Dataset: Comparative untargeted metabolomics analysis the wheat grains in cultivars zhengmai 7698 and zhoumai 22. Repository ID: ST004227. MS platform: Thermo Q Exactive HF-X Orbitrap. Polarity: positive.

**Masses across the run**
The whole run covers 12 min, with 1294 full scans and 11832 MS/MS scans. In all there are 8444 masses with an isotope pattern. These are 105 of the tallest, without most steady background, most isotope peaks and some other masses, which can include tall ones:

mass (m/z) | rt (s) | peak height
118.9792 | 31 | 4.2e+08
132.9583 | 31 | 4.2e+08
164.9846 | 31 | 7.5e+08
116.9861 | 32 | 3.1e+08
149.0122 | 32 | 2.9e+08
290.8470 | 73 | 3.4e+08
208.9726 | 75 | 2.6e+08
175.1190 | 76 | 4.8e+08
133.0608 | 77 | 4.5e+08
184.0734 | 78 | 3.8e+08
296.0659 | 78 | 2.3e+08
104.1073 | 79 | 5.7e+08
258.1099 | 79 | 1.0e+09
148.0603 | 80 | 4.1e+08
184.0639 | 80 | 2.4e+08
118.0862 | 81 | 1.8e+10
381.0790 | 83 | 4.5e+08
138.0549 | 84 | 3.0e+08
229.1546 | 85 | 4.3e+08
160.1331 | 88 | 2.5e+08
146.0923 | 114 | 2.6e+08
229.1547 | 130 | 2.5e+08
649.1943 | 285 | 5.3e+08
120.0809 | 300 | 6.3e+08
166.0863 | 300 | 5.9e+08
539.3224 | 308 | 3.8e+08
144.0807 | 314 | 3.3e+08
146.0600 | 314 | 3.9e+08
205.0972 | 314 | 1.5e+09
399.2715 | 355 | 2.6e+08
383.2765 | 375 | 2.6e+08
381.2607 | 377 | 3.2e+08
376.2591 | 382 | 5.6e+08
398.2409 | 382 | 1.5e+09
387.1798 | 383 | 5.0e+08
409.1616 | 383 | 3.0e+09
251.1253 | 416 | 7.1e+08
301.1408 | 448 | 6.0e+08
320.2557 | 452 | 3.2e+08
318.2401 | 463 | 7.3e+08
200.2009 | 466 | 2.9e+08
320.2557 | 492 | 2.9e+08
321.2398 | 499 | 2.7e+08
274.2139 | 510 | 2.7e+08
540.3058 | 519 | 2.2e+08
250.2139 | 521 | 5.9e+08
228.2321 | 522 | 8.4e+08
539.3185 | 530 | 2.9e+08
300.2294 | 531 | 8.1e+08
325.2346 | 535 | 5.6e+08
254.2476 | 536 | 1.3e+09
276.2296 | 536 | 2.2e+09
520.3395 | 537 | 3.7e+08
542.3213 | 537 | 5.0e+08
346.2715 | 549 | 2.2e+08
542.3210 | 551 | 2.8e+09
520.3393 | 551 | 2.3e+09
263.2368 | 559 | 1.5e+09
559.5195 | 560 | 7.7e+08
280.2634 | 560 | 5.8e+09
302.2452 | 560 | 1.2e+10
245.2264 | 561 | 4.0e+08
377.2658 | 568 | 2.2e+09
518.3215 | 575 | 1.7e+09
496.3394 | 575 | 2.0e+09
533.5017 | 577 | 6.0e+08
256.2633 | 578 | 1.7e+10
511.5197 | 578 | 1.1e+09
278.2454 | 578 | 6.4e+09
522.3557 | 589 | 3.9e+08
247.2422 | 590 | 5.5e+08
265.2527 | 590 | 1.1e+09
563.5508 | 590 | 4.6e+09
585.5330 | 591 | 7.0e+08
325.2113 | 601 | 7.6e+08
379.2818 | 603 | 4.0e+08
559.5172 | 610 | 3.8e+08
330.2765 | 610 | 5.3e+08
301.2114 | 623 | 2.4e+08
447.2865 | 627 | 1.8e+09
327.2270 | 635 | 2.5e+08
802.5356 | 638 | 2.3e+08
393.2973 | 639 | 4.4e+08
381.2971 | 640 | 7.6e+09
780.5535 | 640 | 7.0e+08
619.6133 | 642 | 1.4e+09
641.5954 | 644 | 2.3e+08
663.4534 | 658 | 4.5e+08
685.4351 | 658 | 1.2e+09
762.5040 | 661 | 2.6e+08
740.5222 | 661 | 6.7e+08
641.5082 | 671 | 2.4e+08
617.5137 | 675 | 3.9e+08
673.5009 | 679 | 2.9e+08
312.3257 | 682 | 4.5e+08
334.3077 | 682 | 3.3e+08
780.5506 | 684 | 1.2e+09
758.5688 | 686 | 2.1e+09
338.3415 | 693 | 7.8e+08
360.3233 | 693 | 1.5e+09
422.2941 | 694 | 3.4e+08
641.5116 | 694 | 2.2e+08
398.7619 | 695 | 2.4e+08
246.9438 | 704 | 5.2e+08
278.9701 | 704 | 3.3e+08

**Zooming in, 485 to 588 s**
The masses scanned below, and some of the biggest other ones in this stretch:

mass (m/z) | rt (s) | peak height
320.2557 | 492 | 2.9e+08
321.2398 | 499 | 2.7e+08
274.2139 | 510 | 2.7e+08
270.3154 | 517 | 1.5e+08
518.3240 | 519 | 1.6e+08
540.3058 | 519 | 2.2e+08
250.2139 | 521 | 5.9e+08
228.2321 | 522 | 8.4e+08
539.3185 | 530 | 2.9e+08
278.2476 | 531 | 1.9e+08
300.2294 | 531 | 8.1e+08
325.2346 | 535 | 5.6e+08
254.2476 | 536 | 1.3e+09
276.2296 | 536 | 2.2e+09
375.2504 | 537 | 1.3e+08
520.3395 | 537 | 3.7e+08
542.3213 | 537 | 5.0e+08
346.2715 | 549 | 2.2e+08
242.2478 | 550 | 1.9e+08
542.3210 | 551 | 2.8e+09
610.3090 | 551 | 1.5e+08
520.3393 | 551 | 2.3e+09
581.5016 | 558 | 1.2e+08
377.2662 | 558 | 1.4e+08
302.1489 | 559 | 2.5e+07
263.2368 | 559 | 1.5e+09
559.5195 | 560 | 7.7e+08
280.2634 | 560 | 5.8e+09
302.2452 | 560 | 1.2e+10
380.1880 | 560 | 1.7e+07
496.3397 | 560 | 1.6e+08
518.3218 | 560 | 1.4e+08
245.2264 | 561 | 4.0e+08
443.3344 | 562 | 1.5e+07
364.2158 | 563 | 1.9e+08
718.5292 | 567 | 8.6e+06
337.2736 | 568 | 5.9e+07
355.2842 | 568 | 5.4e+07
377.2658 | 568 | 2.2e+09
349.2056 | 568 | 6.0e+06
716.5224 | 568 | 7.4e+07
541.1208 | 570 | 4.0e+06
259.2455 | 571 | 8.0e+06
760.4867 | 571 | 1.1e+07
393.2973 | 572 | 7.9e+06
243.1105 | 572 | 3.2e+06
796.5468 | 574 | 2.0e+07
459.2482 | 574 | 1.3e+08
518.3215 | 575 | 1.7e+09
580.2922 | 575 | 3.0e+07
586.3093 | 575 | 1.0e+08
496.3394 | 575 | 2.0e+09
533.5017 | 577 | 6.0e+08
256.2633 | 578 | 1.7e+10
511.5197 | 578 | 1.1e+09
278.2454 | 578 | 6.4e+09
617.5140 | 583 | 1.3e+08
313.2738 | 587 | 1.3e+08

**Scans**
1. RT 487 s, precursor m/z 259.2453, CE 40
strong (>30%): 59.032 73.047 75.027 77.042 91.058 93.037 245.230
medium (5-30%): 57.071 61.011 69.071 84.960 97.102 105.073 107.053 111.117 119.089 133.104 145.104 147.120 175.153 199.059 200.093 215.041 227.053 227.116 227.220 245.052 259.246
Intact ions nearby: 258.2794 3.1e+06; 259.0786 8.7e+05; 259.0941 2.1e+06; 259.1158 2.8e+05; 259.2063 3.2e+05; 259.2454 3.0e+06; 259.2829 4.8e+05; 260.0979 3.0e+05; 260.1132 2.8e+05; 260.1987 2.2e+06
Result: Small ions: 57.071 C4H9+. The spectrum may be mixed.

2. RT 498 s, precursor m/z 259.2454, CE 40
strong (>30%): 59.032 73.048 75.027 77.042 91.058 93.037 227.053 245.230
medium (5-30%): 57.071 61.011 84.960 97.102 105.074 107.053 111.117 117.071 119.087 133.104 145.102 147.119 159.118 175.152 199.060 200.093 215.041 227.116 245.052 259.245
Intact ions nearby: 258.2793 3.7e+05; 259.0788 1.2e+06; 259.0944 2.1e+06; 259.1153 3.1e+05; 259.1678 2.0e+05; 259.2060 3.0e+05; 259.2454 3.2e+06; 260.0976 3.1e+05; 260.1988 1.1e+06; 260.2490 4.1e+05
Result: Small ions: 57.071 C4H9+. The spectrum may be mixed.

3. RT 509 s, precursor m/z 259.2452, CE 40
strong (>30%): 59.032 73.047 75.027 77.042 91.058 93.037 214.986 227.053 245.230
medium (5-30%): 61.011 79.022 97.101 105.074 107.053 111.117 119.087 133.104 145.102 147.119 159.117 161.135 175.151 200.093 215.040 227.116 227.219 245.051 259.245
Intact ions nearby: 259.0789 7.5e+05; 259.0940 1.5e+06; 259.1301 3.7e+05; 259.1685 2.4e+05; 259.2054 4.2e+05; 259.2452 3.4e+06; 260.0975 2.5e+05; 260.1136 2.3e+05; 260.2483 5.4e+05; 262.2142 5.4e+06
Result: Unassigned.

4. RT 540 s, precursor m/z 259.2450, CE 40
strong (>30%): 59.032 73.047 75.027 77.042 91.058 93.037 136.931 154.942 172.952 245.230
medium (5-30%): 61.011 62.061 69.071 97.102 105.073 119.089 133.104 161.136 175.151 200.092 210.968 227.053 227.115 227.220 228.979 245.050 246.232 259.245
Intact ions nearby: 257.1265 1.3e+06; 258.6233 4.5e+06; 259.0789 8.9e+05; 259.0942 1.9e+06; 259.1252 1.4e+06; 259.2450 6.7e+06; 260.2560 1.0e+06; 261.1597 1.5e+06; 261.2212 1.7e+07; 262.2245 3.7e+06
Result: No annotation. The spectrum may be mixed.

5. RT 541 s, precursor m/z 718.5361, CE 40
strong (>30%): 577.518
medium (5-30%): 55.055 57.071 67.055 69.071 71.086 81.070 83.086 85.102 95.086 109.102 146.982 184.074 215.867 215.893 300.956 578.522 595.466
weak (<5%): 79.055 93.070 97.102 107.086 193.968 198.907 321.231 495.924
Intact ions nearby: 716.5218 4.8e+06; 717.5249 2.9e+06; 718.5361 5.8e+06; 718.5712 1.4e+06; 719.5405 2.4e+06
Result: Ion formula C39H77NO8P+; adduct and structure open. A better scan would help confirm this.

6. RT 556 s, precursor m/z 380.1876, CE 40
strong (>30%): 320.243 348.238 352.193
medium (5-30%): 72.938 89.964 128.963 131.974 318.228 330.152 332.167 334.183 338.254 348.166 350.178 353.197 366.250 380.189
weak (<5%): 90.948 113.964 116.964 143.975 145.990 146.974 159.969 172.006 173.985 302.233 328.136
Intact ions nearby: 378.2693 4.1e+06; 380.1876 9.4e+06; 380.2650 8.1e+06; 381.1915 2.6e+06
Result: Reads as iron adduct ion (FeC17H32N4O2+).

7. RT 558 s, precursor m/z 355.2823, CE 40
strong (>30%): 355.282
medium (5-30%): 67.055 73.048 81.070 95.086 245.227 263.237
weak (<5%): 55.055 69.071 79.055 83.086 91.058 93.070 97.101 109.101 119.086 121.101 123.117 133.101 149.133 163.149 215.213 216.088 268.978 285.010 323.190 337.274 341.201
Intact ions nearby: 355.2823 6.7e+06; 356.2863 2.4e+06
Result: Small ions: 149.133 C11H17+, 133.101 C10H13+, 123.117 C9H15+, 121.101 C9H13+, 119.086 C9H11+, 109.101 C8H13+, 97.101 C7H13+, 95.086 C7H11+, 93.070 C7H9+, 83.086 C6H11+, 81.070 C6H9+, 79.055 C6H7+, 69.071 C5H9+, 67.055 C5H7+, 55.055 C4H7+.

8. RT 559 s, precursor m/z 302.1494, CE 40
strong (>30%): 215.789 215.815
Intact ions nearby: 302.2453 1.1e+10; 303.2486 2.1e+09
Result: Ion formula C12H26NNaO4P+; adduct and structure open. Possibly formed in the source. The spectrum may be mixed.

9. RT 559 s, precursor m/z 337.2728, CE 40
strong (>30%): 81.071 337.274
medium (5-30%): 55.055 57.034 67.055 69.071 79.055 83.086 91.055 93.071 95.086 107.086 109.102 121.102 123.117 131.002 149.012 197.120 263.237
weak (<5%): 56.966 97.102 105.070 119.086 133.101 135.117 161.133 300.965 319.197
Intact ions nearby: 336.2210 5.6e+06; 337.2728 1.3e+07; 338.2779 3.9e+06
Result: Ion formula C21H37O3+; adduct and structure open. A better scan would help confirm this.
Annotated peaks: m/z 55.055 C4H7+; m/z 57.034 C3H5O+; m/z 67.055 C5H7+; m/z 69.071 C5H9+; m/z 79.055 C6H7+; m/z 81.071 C6H9+; m/z 83.086 C6H11+; m/z 91.055 C7H7+; m/z 93.071 C7H9+; m/z 95.086 C7H11+; m/z 97.102 C7H13+; m/z 105.070 C8H9+; m/z 107.086 C8H11+; m/z 109.102 C8H13+; m/z 119.086 C9H11+; m/z 121.102 C9H13+; m/z 123.117 C9H15+; m/z 133.101 C10H13+; m/z 135.117 C10H15+; m/z 161.133 C12H17+; m/z 263.237 C18H31O+ loss of C3H6O2; m/z 337.274 C21H37O3+ (precursor)

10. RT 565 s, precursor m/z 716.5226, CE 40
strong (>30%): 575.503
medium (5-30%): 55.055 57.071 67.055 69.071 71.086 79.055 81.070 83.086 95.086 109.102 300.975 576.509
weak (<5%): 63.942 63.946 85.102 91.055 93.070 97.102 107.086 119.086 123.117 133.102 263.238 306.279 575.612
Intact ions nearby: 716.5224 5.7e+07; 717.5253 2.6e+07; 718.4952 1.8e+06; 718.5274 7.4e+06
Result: phosphatidylethanolamine; PE 34:2; C39H74NO8P; [M+H]+.
Annotated peaks: m/z 55.055 C4H7+; m/z 57.071 C4H9+; m/z 67.055 C5H7+; m/z 69.071 C5H9+; m/z 71.086 C5H11+; m/z 79.055 C6H7+; m/z 81.070 C6H9+; m/z 83.086 C6H11+; m/z 85.102 C6H13+; m/z 93.070 C7H9+; m/z 95.086 C7H11+; m/z 109.102 C8H13+; m/z 575.503 C37H67O4+

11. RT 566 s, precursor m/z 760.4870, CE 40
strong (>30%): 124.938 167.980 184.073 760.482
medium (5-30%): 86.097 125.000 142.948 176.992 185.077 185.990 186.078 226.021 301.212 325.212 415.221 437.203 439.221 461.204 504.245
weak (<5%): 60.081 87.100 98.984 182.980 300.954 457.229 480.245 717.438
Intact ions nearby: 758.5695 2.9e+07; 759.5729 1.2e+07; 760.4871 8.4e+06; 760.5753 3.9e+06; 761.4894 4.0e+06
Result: Elutes with scan 10, and the two masses fit one molecule, C39H74NO8P, as [M+H]+ there and [M+2Na-H]+ here. From this scan alone: Small ions: 86.097 C5H12N+, 60.081 C3H10N+.

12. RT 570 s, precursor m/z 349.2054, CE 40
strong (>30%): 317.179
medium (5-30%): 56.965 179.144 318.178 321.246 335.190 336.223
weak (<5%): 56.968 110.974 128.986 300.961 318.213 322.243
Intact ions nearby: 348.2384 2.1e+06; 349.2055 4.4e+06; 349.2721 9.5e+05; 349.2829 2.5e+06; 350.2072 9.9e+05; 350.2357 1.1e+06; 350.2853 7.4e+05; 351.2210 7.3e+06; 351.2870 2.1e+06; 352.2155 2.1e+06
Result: Neutral losses: CH4O to 317.179. Ranked ion formulas (unconfirmed): C18H29N4OS+ 0.08.

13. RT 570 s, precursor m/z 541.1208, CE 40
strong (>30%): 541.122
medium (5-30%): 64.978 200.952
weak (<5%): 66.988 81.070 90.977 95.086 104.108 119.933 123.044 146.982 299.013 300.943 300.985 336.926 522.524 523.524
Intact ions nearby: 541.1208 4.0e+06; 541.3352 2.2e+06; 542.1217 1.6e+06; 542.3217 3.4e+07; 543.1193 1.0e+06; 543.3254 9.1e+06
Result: Small ions: 104.108 C5H14NO+, 95.086 C7H11+, 81.070 C6H9+. Commonly read as 104.108 (choline), though other structures fit.

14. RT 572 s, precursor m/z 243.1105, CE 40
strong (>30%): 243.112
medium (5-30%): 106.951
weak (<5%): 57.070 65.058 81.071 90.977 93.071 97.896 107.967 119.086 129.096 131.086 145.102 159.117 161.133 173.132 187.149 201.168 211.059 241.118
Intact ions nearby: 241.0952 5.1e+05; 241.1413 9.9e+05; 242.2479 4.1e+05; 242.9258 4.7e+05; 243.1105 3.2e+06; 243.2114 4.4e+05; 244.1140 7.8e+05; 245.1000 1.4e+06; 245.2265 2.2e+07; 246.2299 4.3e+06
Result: Small ions: 145.102 C11H13+, 131.086 C10H11+, 119.086 C9H11+, 93.071 C7H9+, 81.071 C6H9+, 57.070 C4H9+.

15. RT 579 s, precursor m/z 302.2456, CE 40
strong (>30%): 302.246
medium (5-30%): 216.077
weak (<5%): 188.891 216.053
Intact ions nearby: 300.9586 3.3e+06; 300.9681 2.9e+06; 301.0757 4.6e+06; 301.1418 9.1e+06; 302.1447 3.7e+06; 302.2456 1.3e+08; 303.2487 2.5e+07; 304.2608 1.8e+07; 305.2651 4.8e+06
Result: Ion formula C18H33NNaO+; adduct and structure open. Another ion of the same compound would help confirm this.

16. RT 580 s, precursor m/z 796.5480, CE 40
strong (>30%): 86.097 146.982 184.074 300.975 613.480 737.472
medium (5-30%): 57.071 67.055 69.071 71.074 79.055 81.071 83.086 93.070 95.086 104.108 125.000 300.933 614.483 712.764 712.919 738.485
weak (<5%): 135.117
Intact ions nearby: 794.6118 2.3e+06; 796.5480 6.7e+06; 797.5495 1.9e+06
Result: Ion formula probably C42H80NNaO9P+. Likely class: Glycerophospholipids.
Annotated peaks: m/z 57.071 C4H9+; m/z 67.055 C5H7+; m/z 69.071 C5H9+; m/z 79.055 C6H7+; m/z 81.071 C6H9+; m/z 83.086 C6H11+; m/z 86.097 C5H12N+; m/z 93.070 C7H9+; m/z 95.086 C7H11+; m/z 104.108 C5H14NO+; m/z 135.117 C10H15+; m/z 146.982 C2H5NaO4P+; m/z 737.472 C39H71NaO9P+ loss of C3H9N

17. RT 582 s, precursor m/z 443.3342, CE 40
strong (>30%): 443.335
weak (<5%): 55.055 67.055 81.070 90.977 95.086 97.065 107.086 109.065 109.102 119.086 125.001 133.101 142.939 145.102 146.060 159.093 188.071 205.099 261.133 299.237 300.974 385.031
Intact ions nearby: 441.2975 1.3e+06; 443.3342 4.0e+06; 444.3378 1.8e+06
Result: Small ions: 159.093 C10H11N2+, 145.102 C11H13+, 133.101 C10H13+, 119.086 C9H11+, 109.102 C8H13+, 109.065 C7H9O+, 107.086 C8H11+, 97.065 C6H9O+, 95.086 C7H11+, 81.070 C6H9+, 67.055 C5H7+, 55.055 C4H7+. Commonly read as 159.093 (tryptophan immonium), though other structures fit.

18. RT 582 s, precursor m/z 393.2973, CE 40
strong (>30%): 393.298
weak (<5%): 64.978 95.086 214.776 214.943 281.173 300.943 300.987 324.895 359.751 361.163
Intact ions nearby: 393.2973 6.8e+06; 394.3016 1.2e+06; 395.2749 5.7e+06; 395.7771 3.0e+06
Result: Ion formula probably C22H42NaO4+.

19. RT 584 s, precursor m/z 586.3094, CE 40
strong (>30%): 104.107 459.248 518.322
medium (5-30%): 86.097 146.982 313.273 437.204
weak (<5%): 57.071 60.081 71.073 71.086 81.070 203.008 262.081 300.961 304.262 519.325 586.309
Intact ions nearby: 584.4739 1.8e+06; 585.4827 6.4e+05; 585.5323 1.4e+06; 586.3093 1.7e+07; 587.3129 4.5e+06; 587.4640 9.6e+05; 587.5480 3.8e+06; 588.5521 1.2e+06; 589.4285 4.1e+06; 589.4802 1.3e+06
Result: Small ions: 104.107 C5H14NO+, 86.097 C5H12N+. Commonly read as 104.107 (choline), 86.097 (leucine or isoleucine immonium), though other structures fit.

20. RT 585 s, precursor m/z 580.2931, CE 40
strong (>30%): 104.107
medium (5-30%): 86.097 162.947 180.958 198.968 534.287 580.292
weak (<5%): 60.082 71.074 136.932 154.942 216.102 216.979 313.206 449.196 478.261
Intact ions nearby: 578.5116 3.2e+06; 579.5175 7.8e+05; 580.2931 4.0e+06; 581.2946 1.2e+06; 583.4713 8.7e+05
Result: Small ions: 104.107 C5H14NO+, 86.097 C5H12N+. Commonly read as 104.107 (choline), though other structures fit.

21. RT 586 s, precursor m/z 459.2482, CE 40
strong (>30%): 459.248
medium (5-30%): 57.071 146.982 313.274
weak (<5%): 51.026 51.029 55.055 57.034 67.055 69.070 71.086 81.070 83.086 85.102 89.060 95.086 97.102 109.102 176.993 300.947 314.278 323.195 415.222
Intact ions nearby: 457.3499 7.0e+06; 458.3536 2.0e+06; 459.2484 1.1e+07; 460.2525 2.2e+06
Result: Ion formula probably C21H41NaO7P+. Likely class: Glycerophospholipids.
Structure candidates for C21H41O7P [M+Na]+, most likely first: CCCCCCCCCCCCCCCC(=O)OCC(O)COP1(=O)OCCO1 (in silico), p=0.12; none of these, p=0.88
Annotated peaks: m/z 55.055 C4H7+; m/z 57.034 C3H5O+; m/z 57.071 C4H9+; m/z 67.055 C5H7+; m/z 69.070 C5H9+; m/z 71.086 C5H11+; m/z 81.070 C6H9+; m/z 83.086 C6H11+; m/z 85.102 C6H13+; m/z 95.086 C7H11+; m/z 109.102 C8H13+; m/z 146.982 C2H5NaO4P+; m/z 176.993 C3H7NaO5P+; m/z 313.274 C19H37O3+; m/z 415.222 C19H37NaO6P+ loss of C2H4O; m/z 459.248 C21H41NaO7P+ (precursor)

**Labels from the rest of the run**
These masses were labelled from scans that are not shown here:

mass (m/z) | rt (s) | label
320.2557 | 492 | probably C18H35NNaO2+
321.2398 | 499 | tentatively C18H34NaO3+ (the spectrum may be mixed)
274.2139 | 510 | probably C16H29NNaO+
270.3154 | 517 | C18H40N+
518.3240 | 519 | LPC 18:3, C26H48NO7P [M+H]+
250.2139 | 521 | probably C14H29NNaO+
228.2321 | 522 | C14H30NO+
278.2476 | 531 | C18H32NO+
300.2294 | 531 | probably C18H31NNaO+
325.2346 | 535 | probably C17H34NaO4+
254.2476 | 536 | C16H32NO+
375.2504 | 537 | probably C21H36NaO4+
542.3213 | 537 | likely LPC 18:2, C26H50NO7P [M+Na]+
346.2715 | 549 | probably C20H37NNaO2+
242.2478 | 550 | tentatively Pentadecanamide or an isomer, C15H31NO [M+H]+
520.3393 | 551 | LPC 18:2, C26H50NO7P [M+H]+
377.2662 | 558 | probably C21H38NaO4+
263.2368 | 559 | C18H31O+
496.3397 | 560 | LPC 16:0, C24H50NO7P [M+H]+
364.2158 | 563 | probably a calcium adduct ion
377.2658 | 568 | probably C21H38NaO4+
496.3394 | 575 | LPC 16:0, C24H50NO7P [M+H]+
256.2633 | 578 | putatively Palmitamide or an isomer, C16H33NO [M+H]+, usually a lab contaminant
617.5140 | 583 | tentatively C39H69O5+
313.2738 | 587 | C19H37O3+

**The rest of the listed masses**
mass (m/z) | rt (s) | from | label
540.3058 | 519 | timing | probably [M+Na]+ of the molecule that gives 518.3240 (LPC 18:3)
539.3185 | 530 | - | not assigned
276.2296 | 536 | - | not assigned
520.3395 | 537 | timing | probably [M+H]+ of the molecule that gives 542.3213 (likely LPC 18:2)
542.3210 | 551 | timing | probably [M+Na]+ of the molecule that gives 520.3393 (LPC 18:2)
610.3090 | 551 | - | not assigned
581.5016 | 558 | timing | probably [2M+Na]+ of the molecule that gives 302.2452 (C18H33NO)
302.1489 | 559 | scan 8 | probably C12H26NNaO4P+ (the spectrum may be mixed)
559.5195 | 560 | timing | probably [2M+H]+ of the molecule that gives 302.2452 (C18H33NO)
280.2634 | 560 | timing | probably [M+H]+ of the molecule that gives 302.2452 (C18H33NO)
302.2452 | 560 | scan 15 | probably C18H33NNaO+, which with 280.2634, 559.5195 and 581.5016 fits [M+Na]+ of C18H33NO
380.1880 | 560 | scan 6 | probably an iron adduct ion
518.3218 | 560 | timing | probably [M+Na]+ of the molecule that gives 496.3397 (LPC 16:0)
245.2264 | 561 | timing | probably [M+H-H2O]+ of the molecule that gives 263.2368 (C18H30O)
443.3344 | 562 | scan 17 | not assigned
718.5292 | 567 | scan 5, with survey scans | probably an isotope peak of 716.5224, and not the ion that its scan alone suggests
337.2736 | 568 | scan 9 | probably C21H37O3+
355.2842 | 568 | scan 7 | not assigned
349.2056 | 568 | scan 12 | not assigned
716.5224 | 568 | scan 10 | PE 34:2, C39H74NO8P [M+H]+
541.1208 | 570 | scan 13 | not assigned
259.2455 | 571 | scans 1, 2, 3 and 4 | not assigned
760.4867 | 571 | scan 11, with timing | probably [M+2Na-H]+ of the molecule that gives 716.5224 (PE 34:2)
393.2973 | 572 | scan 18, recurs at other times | tentatively C22H42NaO4+ (perhaps background, or a peak's tail)
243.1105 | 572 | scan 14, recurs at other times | not assigned (perhaps background, or a peak's tail)
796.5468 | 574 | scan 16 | tentatively C42H80NNaO9P+
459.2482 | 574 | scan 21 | tentatively C21H41NaO7P+
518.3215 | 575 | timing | probably [M+Na]+ of the molecule that gives 496.3394 (LPC 16:0)
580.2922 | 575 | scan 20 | not assigned
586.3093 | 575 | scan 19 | not assigned
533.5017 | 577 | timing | probably [2M+Na]+ of the molecule that gives 256.2633 (putatively Palmitamide or an isomer), usually a lab contaminant
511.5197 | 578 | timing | probably [2M+H]+ of the molecule that gives 256.2633 (putatively Palmitamide or an isomer), usually a lab contaminant
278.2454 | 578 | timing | probably [M+Na]+ of the molecule that gives 256.2633 (putatively Palmitamide or an isomer), usually a lab contaminant

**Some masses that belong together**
- At 519 s, 2 masses probably come from one molecule, LPC 18:3 (C26H48NO7P): 518.3240 [M+H]+ and 540.3058 [M+Na]+.
- At 537 s, 2 masses probably come from one molecule, likely LPC 18:2 (C26H50NO7P): 542.3213 [M+Na]+ and 520.3395 [M+H]+.
- At 551 s, 2 masses probably come from one molecule, LPC 18:2 (C26H50NO7P): 520.3393 [M+H]+ and 542.3210 [M+Na]+.
- At 559 s, 2 masses probably come from one molecule, C18H30O: 263.2368 [M+H]+ and 245.2264 [M+H-H2O]+.
- At 560 s, 2 masses probably come from one molecule, LPC 16:0 (C24H50NO7P): 496.3397 [M+H]+ and 518.3218 [M+Na]+.
- At 560 s, 4 masses probably come from one molecule, C18H33NO: 302.2452 [M+Na]+, 280.2634 [M+H]+, 559.5195 [2M+H]+ and 581.5016 [2M+Na]+.
- At 568 s, 2 masses probably come from one molecule, PE 34:2 (C39H74NO8P): 716.5224 [M+H]+ and 760.4867 [M+2Na-H]+.
- At 575 s, 2 masses probably come from one molecule, LPC 16:0 (C24H50NO7P): 496.3394 [M+H]+ and 518.3215 [M+Na]+.
- At 578 s, 4 masses probably come from one molecule, putatively Palmitamide or an isomer (C16H33NO), usually a lab contaminant: 256.2633 [M+H]+, 278.2454 [M+Na]+, 511.5197 [2M+H]+ and 533.5017 [2M+Na]+.